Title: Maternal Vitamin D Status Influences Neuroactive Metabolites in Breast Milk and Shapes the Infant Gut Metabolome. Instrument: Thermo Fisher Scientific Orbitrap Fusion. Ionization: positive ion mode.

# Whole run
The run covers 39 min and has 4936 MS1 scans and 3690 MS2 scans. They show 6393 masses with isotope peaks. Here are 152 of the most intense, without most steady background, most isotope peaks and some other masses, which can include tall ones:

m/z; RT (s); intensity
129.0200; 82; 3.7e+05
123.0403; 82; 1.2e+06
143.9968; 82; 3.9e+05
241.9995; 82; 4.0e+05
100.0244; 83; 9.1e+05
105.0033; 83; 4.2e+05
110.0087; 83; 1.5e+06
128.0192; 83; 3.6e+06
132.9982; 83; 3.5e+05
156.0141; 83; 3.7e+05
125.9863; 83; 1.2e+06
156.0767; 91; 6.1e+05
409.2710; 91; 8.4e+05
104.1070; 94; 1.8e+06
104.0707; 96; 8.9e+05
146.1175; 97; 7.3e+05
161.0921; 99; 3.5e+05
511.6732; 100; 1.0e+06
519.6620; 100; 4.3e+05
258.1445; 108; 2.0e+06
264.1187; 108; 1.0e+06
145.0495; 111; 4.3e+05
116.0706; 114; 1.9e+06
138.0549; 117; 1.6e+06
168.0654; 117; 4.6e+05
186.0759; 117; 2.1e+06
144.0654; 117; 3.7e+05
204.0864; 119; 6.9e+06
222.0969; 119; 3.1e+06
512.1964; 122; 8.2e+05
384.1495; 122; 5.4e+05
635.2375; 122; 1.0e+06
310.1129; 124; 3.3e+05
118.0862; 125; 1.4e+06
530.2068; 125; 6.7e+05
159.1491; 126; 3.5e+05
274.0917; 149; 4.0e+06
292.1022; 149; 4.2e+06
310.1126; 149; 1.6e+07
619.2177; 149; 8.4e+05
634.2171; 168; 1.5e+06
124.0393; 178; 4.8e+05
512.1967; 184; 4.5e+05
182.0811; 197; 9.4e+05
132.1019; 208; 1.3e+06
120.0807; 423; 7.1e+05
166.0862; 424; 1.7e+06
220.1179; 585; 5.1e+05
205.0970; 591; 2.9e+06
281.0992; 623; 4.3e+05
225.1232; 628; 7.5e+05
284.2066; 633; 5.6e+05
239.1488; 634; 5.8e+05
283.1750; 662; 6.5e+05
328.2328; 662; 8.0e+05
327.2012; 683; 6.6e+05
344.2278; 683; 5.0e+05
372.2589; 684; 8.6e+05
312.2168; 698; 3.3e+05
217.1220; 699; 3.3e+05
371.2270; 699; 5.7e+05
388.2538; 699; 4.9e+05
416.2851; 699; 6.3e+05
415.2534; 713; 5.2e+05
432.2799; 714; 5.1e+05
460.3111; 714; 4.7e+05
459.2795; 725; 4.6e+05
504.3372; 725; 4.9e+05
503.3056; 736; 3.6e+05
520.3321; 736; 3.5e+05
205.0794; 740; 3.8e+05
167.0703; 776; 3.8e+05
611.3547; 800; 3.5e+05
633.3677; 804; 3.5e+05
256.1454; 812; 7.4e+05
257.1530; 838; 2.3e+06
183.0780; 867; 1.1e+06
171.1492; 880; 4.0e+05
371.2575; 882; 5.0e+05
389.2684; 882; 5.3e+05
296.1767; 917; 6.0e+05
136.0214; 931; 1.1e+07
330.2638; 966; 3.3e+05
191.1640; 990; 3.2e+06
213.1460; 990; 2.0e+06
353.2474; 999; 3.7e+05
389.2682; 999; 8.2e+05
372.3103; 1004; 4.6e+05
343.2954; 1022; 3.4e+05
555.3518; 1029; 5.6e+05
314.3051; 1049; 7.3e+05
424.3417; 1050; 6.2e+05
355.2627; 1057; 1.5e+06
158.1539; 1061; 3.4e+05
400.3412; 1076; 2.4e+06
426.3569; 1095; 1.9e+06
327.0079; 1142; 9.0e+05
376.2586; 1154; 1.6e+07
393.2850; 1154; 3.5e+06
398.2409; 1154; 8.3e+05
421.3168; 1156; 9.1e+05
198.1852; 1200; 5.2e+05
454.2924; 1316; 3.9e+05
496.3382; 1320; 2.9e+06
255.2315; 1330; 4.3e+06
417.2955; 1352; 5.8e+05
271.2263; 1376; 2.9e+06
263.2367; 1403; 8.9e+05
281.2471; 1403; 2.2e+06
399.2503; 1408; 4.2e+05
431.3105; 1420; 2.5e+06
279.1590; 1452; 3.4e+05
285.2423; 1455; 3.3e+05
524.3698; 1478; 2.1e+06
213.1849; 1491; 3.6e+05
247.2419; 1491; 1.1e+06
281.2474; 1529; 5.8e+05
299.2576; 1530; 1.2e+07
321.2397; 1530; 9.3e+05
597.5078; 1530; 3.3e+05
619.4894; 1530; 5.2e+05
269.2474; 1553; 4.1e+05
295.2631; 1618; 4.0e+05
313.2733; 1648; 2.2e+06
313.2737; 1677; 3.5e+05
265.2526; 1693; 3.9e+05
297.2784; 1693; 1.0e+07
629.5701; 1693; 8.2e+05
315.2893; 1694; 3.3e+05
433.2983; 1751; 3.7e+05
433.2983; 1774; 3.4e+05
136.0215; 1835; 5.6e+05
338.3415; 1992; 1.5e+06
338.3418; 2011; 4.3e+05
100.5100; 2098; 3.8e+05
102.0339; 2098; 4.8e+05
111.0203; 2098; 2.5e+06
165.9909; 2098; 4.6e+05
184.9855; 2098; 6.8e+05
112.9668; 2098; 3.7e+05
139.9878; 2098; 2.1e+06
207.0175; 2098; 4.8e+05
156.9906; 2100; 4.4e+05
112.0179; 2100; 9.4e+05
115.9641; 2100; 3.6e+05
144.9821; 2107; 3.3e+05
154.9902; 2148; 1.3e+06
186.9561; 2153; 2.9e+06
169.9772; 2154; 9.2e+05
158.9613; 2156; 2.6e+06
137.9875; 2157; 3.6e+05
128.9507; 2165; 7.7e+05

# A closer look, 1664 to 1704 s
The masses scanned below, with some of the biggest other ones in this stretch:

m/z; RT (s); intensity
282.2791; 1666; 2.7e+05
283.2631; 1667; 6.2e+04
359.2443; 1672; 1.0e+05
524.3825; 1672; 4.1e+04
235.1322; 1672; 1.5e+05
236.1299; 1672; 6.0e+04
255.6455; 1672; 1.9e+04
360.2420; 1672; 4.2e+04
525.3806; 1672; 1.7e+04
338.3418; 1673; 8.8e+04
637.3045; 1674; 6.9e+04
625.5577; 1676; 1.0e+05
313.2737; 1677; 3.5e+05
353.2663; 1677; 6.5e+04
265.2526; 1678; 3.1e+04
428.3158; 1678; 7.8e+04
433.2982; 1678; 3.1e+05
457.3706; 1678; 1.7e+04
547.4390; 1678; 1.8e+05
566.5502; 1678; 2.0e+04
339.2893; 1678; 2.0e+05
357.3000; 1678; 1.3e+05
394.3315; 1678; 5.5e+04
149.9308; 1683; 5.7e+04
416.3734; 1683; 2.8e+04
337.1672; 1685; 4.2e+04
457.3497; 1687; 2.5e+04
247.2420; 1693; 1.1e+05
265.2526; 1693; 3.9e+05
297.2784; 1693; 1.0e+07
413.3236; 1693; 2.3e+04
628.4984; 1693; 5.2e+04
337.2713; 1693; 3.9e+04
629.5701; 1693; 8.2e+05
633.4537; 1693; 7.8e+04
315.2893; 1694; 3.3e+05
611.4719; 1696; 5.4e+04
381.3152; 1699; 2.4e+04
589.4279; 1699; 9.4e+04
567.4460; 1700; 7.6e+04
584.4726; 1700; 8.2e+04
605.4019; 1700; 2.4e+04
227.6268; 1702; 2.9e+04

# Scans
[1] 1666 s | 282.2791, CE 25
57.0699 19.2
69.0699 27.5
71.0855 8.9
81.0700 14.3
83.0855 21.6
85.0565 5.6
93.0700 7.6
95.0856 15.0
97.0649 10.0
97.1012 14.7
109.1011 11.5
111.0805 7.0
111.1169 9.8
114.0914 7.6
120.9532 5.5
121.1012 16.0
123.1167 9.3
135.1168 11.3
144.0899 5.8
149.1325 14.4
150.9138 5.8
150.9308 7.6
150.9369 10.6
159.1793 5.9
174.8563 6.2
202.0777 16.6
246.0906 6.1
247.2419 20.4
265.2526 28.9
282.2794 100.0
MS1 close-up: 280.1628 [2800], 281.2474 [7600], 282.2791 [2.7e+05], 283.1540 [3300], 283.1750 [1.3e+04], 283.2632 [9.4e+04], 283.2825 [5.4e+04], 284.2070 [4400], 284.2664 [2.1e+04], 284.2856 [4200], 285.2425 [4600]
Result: Tentatively the lipid FA 18:1 amide (C18H35NO, [M+H]+).
Annotated peaks:
  282.2794 C18H36NO+ precursor
  265.2526 C18H33O+ (loss of NH3)
  247.2419 C18H31+ (loss of H2O + NH3)
  149.1325 C11H17+
  135.1168 C10H15+
  123.1167 C9H15+ (loss of C9H21NO)
  121.1012 C9H13+
  114.0914 C6H12NO+ (loss of C12H24)
  111.1169 C8H15+ (loss of C10H21NO)
  111.0805 C7H11O+ (loss of C11H25N)
  109.1011 C8H13+ (loss of C10H23NO)
  97.1012 C7H13+ (loss of C11H23NO)
  97.0649 C6H9O+ (loss of C12H27N)
  95.0856 C7H11+ (loss of C11H25NO)
  93.0700 C7H9+
  83.0855 C6H11+ (loss of C12H25NO)
  81.0700 C6H9+
  71.0855 C5H11+
  69.0699 C5H9+
  57.0699 C4H9+

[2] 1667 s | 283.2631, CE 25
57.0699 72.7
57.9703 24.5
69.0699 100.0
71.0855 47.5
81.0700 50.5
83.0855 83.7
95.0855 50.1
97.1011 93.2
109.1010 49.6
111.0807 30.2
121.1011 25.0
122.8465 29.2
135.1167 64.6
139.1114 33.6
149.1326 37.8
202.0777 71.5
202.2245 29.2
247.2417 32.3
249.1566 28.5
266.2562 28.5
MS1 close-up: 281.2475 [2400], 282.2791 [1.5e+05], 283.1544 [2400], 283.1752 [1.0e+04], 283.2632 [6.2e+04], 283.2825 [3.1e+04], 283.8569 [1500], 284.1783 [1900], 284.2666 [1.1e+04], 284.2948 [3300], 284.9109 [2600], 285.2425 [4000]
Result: C18H35O2+; most likely C18H34O2 as [M+H]+. No structure assigned. Likely class: Fatty Acyls.
Annotated peaks:
  247.2417 C18H31+ (loss of 2 H2O)
  149.1326 C11H17+
  139.1114 C9H15O+ (loss of C9H20O)
  135.1167 C10H15+
  121.1011 C9H13+
  111.0807 C7H11O+ (loss of C11H24O)
  109.1010 C8H13+ (loss of C10H22O2)
  97.1011 C7H13+ (loss of C11H22O2)
  95.0855 C7H11+ (loss of C11H24O2)
  83.0855 C6H11+
  81.0700 C6H9+
  71.0855 C5H11+
  69.0699 C5H9+
  57.0699 C4H9+

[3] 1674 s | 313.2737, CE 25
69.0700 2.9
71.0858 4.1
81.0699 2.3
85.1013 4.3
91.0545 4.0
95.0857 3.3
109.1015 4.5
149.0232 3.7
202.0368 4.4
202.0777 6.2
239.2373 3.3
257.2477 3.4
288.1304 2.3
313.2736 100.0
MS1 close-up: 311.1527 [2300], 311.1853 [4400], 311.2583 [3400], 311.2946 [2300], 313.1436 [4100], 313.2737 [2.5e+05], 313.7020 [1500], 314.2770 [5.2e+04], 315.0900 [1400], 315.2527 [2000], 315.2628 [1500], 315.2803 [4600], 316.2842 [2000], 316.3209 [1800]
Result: Composition C19H37O3+; not identified further. Likely class: Glycerolipids.
Annotated peaks:
  313.2736 C19H37O3+ precursor
  257.2477 C16H33O2+ (loss of C3H4O)
  239.2373 C16H31O+ (loss of C3H6O2)
  109.1015 C8H13+
  95.0857 C7H11+
  91.0545 C7H7+
  85.1013 C6H13+
  81.0699 C6H9+
  71.0858 C5H11+
  69.0700 C5H9+

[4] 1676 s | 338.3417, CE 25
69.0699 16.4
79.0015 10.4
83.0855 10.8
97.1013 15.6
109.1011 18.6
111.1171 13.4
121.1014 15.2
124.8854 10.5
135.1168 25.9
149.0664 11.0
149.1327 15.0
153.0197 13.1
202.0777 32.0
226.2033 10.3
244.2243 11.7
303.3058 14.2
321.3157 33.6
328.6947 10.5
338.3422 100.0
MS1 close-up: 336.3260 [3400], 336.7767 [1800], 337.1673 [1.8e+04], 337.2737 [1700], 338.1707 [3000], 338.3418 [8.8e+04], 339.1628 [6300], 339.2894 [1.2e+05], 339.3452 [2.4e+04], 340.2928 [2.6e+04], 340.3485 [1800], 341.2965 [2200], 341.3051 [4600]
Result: Composition C22H44NO+; not identified further.
Annotated peaks:
  338.3422 C22H44NO+ precursor
  321.3157 C22H41O+ (loss of NH3)
  303.3058 C22H39+ (loss of H2O + NH3)
  149.1327 C11H17+
  135.1168 C10H15+
  121.1014 C9H13+
  111.1171 C8H15+
  109.1011 C8H13+
  97.1013 C7H13+
  83.0855 C6H11+
  69.0699 C5H9+

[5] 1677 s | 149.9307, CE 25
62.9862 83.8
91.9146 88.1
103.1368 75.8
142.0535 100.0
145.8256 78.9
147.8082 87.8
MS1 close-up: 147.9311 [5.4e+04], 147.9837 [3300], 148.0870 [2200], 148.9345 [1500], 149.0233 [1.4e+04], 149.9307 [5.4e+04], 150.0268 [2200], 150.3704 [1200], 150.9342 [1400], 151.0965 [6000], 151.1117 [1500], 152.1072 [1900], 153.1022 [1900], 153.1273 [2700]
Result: Likely inorganic or metal-containing ion.

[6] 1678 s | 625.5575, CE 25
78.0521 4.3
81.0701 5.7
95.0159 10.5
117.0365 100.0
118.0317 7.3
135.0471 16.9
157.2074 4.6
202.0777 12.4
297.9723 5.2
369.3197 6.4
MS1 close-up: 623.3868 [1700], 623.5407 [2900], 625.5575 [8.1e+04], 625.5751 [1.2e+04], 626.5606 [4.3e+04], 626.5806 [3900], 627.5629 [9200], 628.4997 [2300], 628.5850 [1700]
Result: Small ions: 81.0701 C6H9+. Candidate ion formulas, none certain: C39H77O3S+, score 0.09. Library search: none.

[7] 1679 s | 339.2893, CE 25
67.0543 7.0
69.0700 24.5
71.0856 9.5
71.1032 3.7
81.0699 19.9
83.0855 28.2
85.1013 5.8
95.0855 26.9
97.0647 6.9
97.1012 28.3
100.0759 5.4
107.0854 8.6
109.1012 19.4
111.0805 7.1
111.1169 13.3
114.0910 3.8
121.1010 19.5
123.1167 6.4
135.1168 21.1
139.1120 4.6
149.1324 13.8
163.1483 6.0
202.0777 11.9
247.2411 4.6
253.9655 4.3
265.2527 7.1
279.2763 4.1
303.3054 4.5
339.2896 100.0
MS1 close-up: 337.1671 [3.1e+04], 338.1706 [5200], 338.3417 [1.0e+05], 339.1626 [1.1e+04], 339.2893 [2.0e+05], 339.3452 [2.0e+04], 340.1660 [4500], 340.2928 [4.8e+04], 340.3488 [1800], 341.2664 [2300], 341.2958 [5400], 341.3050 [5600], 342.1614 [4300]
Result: Composition C21H39O3+; not identified further. Likely class: Glycerolipids.
Annotated peaks:
  339.2896 C21H39O3+ precursor
  265.2527 C18H33O+ (loss of C3H6O2)
  247.2411 C18H31+ (loss of C3H8O3)
  163.1483 C12H19+ (loss of C9H20O3)
  149.1324 C11H17+ (loss of C10H22O3)
  139.1120 C9H15O+
  135.1168 C10H15+
  123.1167 C9H15+
  121.1010 C9H13+
  111.1169 C8H15+
  111.0805 C7H11O+
  109.1012 C8H13+
  107.0854 C8H11+
  97.1012 C7H13+
  97.0647 C6H9O+
  95.0855 C7H11+
  85.1013 C6H13+
  83.0855 C6H11+
  81.0699 C6H9+
  71.0856 C5H11+
  69.0700 C5H9+
  67.0543 C5H7+

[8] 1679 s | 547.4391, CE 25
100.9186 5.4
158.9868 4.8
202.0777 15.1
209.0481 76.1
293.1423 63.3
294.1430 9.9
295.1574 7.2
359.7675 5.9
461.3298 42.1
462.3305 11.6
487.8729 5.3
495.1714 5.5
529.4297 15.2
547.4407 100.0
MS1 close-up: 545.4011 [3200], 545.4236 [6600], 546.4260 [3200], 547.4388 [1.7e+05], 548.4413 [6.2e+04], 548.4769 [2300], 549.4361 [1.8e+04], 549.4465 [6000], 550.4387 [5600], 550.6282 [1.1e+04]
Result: Losses from the precursor: H2O to 529.4297. Candidate ion formulas, none certain: C31H63O5S+, score 0.64. The first would be C31H62O5S as [M+H]+. Assuming C31H63O5S+: assigned ions: 529.4297 C31H61O4S+, 461.3298 C25H49O5S+, 295.1574 C13H27O5S+, 293.1423 C13H25O5S+, 209.0481 C7H13O5S+. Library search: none.

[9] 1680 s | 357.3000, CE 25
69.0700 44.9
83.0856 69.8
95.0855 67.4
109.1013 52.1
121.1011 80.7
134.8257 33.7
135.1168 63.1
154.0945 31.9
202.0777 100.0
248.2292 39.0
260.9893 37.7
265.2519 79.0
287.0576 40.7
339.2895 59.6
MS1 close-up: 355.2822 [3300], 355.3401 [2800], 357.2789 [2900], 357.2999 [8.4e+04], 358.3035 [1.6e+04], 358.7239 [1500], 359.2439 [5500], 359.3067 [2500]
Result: Composition C21H41O4+; not identified further.
Annotated peaks:
  339.2895 C21H39O3+ (loss of H2O)
  265.2519 C18H33O+ (loss of C3H8O3)
  135.1168 C10H15+
  121.1011 C9H13+
  109.1013 C8H13+
  95.0855 C7H11+
  83.0856 C6H11+
  69.0700 C5H9+

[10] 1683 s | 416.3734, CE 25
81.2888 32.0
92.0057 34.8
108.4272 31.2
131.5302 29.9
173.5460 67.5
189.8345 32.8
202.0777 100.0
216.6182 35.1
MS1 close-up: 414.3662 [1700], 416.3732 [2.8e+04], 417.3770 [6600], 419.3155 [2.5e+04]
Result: Ion formula probably C24H50NO4+. Some main peaks are unassigned, so the spectrum may be mixed.

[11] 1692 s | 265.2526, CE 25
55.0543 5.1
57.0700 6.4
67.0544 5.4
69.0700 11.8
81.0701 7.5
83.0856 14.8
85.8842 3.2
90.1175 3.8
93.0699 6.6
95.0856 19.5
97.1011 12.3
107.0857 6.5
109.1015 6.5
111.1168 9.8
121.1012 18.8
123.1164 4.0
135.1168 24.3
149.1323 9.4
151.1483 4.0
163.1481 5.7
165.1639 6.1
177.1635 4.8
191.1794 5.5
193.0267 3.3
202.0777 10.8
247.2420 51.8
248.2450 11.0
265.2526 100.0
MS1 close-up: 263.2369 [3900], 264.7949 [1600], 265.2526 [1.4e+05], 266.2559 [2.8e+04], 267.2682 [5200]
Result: Composition C18H33O+; not identified further. Likely class: Fatty Acyls.
Annotated peaks:
  265.2526 C18H33O+ precursor
  247.2420 C18H31+ (loss of H2O)
  191.1794 C14H23+ (loss of C4H10O)
  177.1635 C13H21+ (loss of C5H12O)
  165.1639 C12H21+ (loss of C6H12O)
  163.1481 C12H19+ (loss of C6H14O)
  151.1483 C11H19+ (loss of C7H14O)
  149.1323 C11H17+ (loss of C7H16O)
  135.1168 C10H15+ (loss of C8H18O)
  123.1164 C9H15+ (loss of C9H18O)
  121.1012 C9H13+ (loss of C9H20O)
  111.1168 C8H15+ (loss of C10H18O)
  109.1015 C8H13+ (loss of C10H20O)
  107.0857 C8H11+ (loss of C10H22O)
  97.1011 C7H13+ (loss of C11H20O)
  95.0856 C7H11+ (loss of C11H22O)
  93.0699 C7H9+ (loss of C11H24O)
  83.0856 C6H11+ (loss of C12H22O)
  81.0701 C6H9+ (loss of C12H24O)
  69.0700 C5H9+ (loss of C13H24O)
  67.0544 C5H7+ (loss of C13H26O)
  57.0700 C4H9+
  55.0543 C4H7+

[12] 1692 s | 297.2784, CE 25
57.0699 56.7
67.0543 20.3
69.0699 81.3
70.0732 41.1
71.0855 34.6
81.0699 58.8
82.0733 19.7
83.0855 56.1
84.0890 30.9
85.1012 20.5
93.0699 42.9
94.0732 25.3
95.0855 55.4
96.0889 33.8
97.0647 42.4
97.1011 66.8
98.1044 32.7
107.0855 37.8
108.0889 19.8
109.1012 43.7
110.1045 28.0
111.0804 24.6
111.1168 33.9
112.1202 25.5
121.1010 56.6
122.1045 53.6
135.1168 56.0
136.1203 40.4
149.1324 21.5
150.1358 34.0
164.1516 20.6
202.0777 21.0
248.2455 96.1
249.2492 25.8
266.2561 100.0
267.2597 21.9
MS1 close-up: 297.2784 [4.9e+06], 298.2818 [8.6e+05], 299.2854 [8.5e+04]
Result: Composition C19H37O2+; not identified further.
Annotated peaks:
  149.1324 C11H17+
  135.1168 C10H15+
  121.1010 C9H13+
  111.1168 C8H15+ (loss of C11H22O2)
  111.0804 C7H11O+ (loss of C12H26O)
  109.1012 C8H13+ (loss of C11H24O2)
  107.0855 C8H11+
  97.1011 C7H13+
  97.0647 C6H9O+
  95.0855 C7H11+
  93.0699 C7H9+
  85.1012 C6H13+
  83.0855 C6H11+
  81.0699 C6H9+
  71.0855 C5H11+
  69.0699 C5H9+
  67.0543 C5H7+
  57.0699 C4H9+

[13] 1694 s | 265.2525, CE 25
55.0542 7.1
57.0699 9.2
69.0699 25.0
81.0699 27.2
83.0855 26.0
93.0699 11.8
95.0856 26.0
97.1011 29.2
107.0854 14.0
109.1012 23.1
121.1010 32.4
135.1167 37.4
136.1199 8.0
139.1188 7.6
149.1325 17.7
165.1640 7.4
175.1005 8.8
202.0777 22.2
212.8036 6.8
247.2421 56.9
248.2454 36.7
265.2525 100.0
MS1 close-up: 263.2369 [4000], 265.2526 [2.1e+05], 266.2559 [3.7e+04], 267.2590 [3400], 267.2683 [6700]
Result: Composition C18H33O+; not identified further. Likely class: Fatty Acyls.
Annotated peaks:
  265.2525 C18H33O+ precursor
  247.2421 C18H31+ (loss of H2O)
  165.1640 C12H21+ (loss of C6H12O)
  149.1325 C11H17+ (loss of C7H16O)
  135.1167 C10H15+ (loss of C8H18O)
  121.1010 C9H13+ (loss of C9H20O)
  109.1012 C8H13+ (loss of C10H20O)
  107.0854 C8H11+ (loss of C10H22O)
  97.1011 C7H13+ (loss of C11H20O)
  95.0856 C7H11+ (loss of C11H22O)
  93.0699 C7H9+ (loss of C11H24O)
  83.0855 C6H11+ (loss of C12H22O)
  81.0699 C6H9+ (loss of C12H24O)
  69.0699 C5H9+ (loss of C13H24O)
  57.0699 C4H9+
  55.0542 C4H7+

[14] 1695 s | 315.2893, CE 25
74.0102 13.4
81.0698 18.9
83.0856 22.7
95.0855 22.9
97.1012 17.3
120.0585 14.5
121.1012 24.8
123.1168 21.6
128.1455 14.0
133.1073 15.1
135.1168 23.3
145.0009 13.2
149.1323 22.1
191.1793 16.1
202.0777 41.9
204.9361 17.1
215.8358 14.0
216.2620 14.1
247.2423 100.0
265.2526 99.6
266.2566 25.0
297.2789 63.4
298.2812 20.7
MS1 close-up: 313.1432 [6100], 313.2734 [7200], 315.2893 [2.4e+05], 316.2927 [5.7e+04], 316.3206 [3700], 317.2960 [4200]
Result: C19H39O3+; most likely C19H38O3 as [M+H]+. No structure assigned. Likely class: Fatty Acyls.
Annotated peaks:
  297.2789 C19H37O2+ (loss of H2O)
  265.2526 C18H33O+
  247.2423 C18H31+
  149.1323 C11H17+
  135.1168 C10H15+
  123.1168 C9H15+
  121.1012 C9H13+
  97.1012 C7H13+
  95.0855 C7H11+
  83.0856 C6H11+
  81.0698 C6H9+

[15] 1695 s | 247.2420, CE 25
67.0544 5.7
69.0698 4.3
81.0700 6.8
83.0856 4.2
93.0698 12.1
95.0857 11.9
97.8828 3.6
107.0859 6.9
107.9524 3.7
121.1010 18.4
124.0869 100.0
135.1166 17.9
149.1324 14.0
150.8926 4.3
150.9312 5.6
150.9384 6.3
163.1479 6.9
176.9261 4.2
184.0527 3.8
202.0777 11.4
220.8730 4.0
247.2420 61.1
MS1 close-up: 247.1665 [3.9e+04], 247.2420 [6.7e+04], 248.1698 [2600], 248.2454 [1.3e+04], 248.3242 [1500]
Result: Comes out with scan 14, which has this ion among its fragments, so it may be a piece formed before the scan. Going by this scan only: Composition C18H31+; not identified further.

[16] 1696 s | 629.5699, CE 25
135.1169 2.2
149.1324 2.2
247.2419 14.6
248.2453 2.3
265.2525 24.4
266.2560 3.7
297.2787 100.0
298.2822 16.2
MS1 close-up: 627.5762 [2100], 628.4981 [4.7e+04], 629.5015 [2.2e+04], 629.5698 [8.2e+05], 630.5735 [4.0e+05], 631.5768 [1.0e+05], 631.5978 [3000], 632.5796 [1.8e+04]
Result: Comes out with scan 14, and the two masses fit one molecule, C19H38O3, as [M+H]+ there and [2M+H]+ here. The ion is then C38H77O6+.
Annotated peaks:
  297.2787 C19H37O2+
  265.2525 C18H33O+
  247.2419 C18H31+

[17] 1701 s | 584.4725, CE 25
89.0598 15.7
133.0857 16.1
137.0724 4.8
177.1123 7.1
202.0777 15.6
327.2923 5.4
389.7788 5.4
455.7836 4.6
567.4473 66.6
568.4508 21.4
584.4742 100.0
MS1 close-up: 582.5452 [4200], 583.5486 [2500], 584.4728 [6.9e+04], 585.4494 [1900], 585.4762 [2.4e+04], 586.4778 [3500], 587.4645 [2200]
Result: C30H66NO9+; most likely C30H62O9 as [M+NH4]+. No structure assigned. Likely class: Organooxygen compounds.
Possible structures for C30H62O9 [M+NH4]+ (probability):
  CCCCCCCCCCCCCCOCCOCCOCCOCCOCCOCCOCCOCCO 0.51
  something else 0.49
Annotated peaks:
  584.4742 C30H66NO9+ precursor
  567.4473 C30H63O9+ (loss of NH3)
  177.1123 C8H17O4+
  133.0857 C6H13O3+
  89.0598 C4H9O2+

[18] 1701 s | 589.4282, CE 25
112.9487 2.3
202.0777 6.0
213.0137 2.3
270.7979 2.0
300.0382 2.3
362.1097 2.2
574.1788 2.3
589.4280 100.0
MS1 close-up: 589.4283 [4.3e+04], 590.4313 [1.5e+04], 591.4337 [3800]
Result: Comes out with scan 17, and together they fit one molecule, C30H62O9, as [M+NH4]+ there and [M+Na]+ here. That would make the ion C30H62NaO9+.

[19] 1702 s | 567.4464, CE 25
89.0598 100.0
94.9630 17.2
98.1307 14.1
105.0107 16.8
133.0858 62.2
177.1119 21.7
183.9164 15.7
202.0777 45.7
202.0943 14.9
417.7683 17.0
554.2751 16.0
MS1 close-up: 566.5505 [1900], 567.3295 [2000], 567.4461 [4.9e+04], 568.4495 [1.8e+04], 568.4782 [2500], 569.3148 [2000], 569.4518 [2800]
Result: Elutes with scan 17, and the two masses fit one molecule, C30H62O9, as [M+NH4]+ there and [M+H]+ here. The ion is then C30H63O9+.
Annotated peaks:
  177.1119 C8H17O4+
  133.0858 C6H13O3+
  89.0598 C4H9O2+

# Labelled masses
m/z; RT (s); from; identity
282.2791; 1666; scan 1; tentatively FA 18:1 amide, C18H35NO [M+H]+, usually a lab contaminant
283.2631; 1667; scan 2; probably C18H34O2 [M+H]+
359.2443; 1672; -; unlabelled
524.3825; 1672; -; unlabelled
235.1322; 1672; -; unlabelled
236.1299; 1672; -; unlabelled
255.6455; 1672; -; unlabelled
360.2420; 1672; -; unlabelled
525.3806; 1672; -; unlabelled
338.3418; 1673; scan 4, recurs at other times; C22H44NO+ (perhaps background, or a peak's tail)
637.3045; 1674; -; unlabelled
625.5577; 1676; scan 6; unlabelled
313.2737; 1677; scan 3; C19H37O3+
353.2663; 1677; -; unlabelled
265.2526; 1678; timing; probably an in-source fragment of the molecule that gives 357.3000 (C21H41O4+)
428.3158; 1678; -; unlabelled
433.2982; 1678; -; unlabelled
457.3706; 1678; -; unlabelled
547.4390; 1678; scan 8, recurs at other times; unlabelled (perhaps background, or a peak's tail)
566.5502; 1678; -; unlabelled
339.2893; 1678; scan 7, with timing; C21H39O3+, probably an in-source fragment of the molecule that gives 357.3000 (C21H41O4+)
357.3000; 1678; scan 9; C21H41O4+
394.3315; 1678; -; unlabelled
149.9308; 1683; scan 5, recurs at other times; probably an inorganic or metal-containing ion (perhaps background, or a peak's tail)
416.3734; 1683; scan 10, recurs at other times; tentatively C24H50NO4+ (the spectrum may be mixed) (perhaps background, or a peak's tail)
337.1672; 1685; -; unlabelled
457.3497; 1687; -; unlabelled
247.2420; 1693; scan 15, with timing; C18H31+, probably an in-source fragment of the molecule that gives 315.2893 (C19H38O3)
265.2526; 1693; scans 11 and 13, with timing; C18H33O+, probably an in-source fragment of the molecule that gives 315.2893 (C19H38O3)
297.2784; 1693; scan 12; C19H37O2+
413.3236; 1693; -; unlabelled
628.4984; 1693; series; probably an ethoxylated polymer, one of a series 44.026 Da apart in neutral mass
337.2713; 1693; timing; probably [M+Na]+ of the molecule that gives 315.2893 (C19H38O3)
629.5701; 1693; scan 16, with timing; probably [2M+H]+ of the molecule that gives 315.2893 (C19H38O3)
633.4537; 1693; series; probably an ethoxylated polymer, one of a series 44.026 Da apart in neutral mass
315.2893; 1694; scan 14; probably C19H38O3 [M+H]+
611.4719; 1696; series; probably an ethoxylated polymer, one of a series 44.026 Da apart in neutral mass
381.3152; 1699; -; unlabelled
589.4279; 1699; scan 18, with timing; probably [M+Na]+ of the molecule that gives 584.4726 (C30H62O9), in a PEG-type series, so probably a contaminant
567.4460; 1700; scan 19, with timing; probably [M+H]+ of the molecule that gives 584.4726 (C30H62O9), in a PEG-type series, so probably a contaminant
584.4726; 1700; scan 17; probably C30H62O9 [M+NH4]+, in a PEG-type series, so probably a contaminant
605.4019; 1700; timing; probably [M+K]+ of the molecule that gives 584.4726 (C30H62O9), in a PEG-type series, so probably a contaminant
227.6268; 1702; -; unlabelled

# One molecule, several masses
- At 1694 s, 5 masses probably come from one molecule, C19H38O3: 315.2893 [M+H]+, 337.2713 [M+Na]+, 629.5701 [2M+H]+, 247.2420 fragment and 265.2526 fragment.
- At 1700 s, 4 masses probably come from one molecule, C30H62O9, in a PEG-type series, so probably a contaminant: 584.4726 [M+NH4]+, 567.4460 [M+H]+, 589.4279 [M+Na]+ and 605.4019 [M+K]+.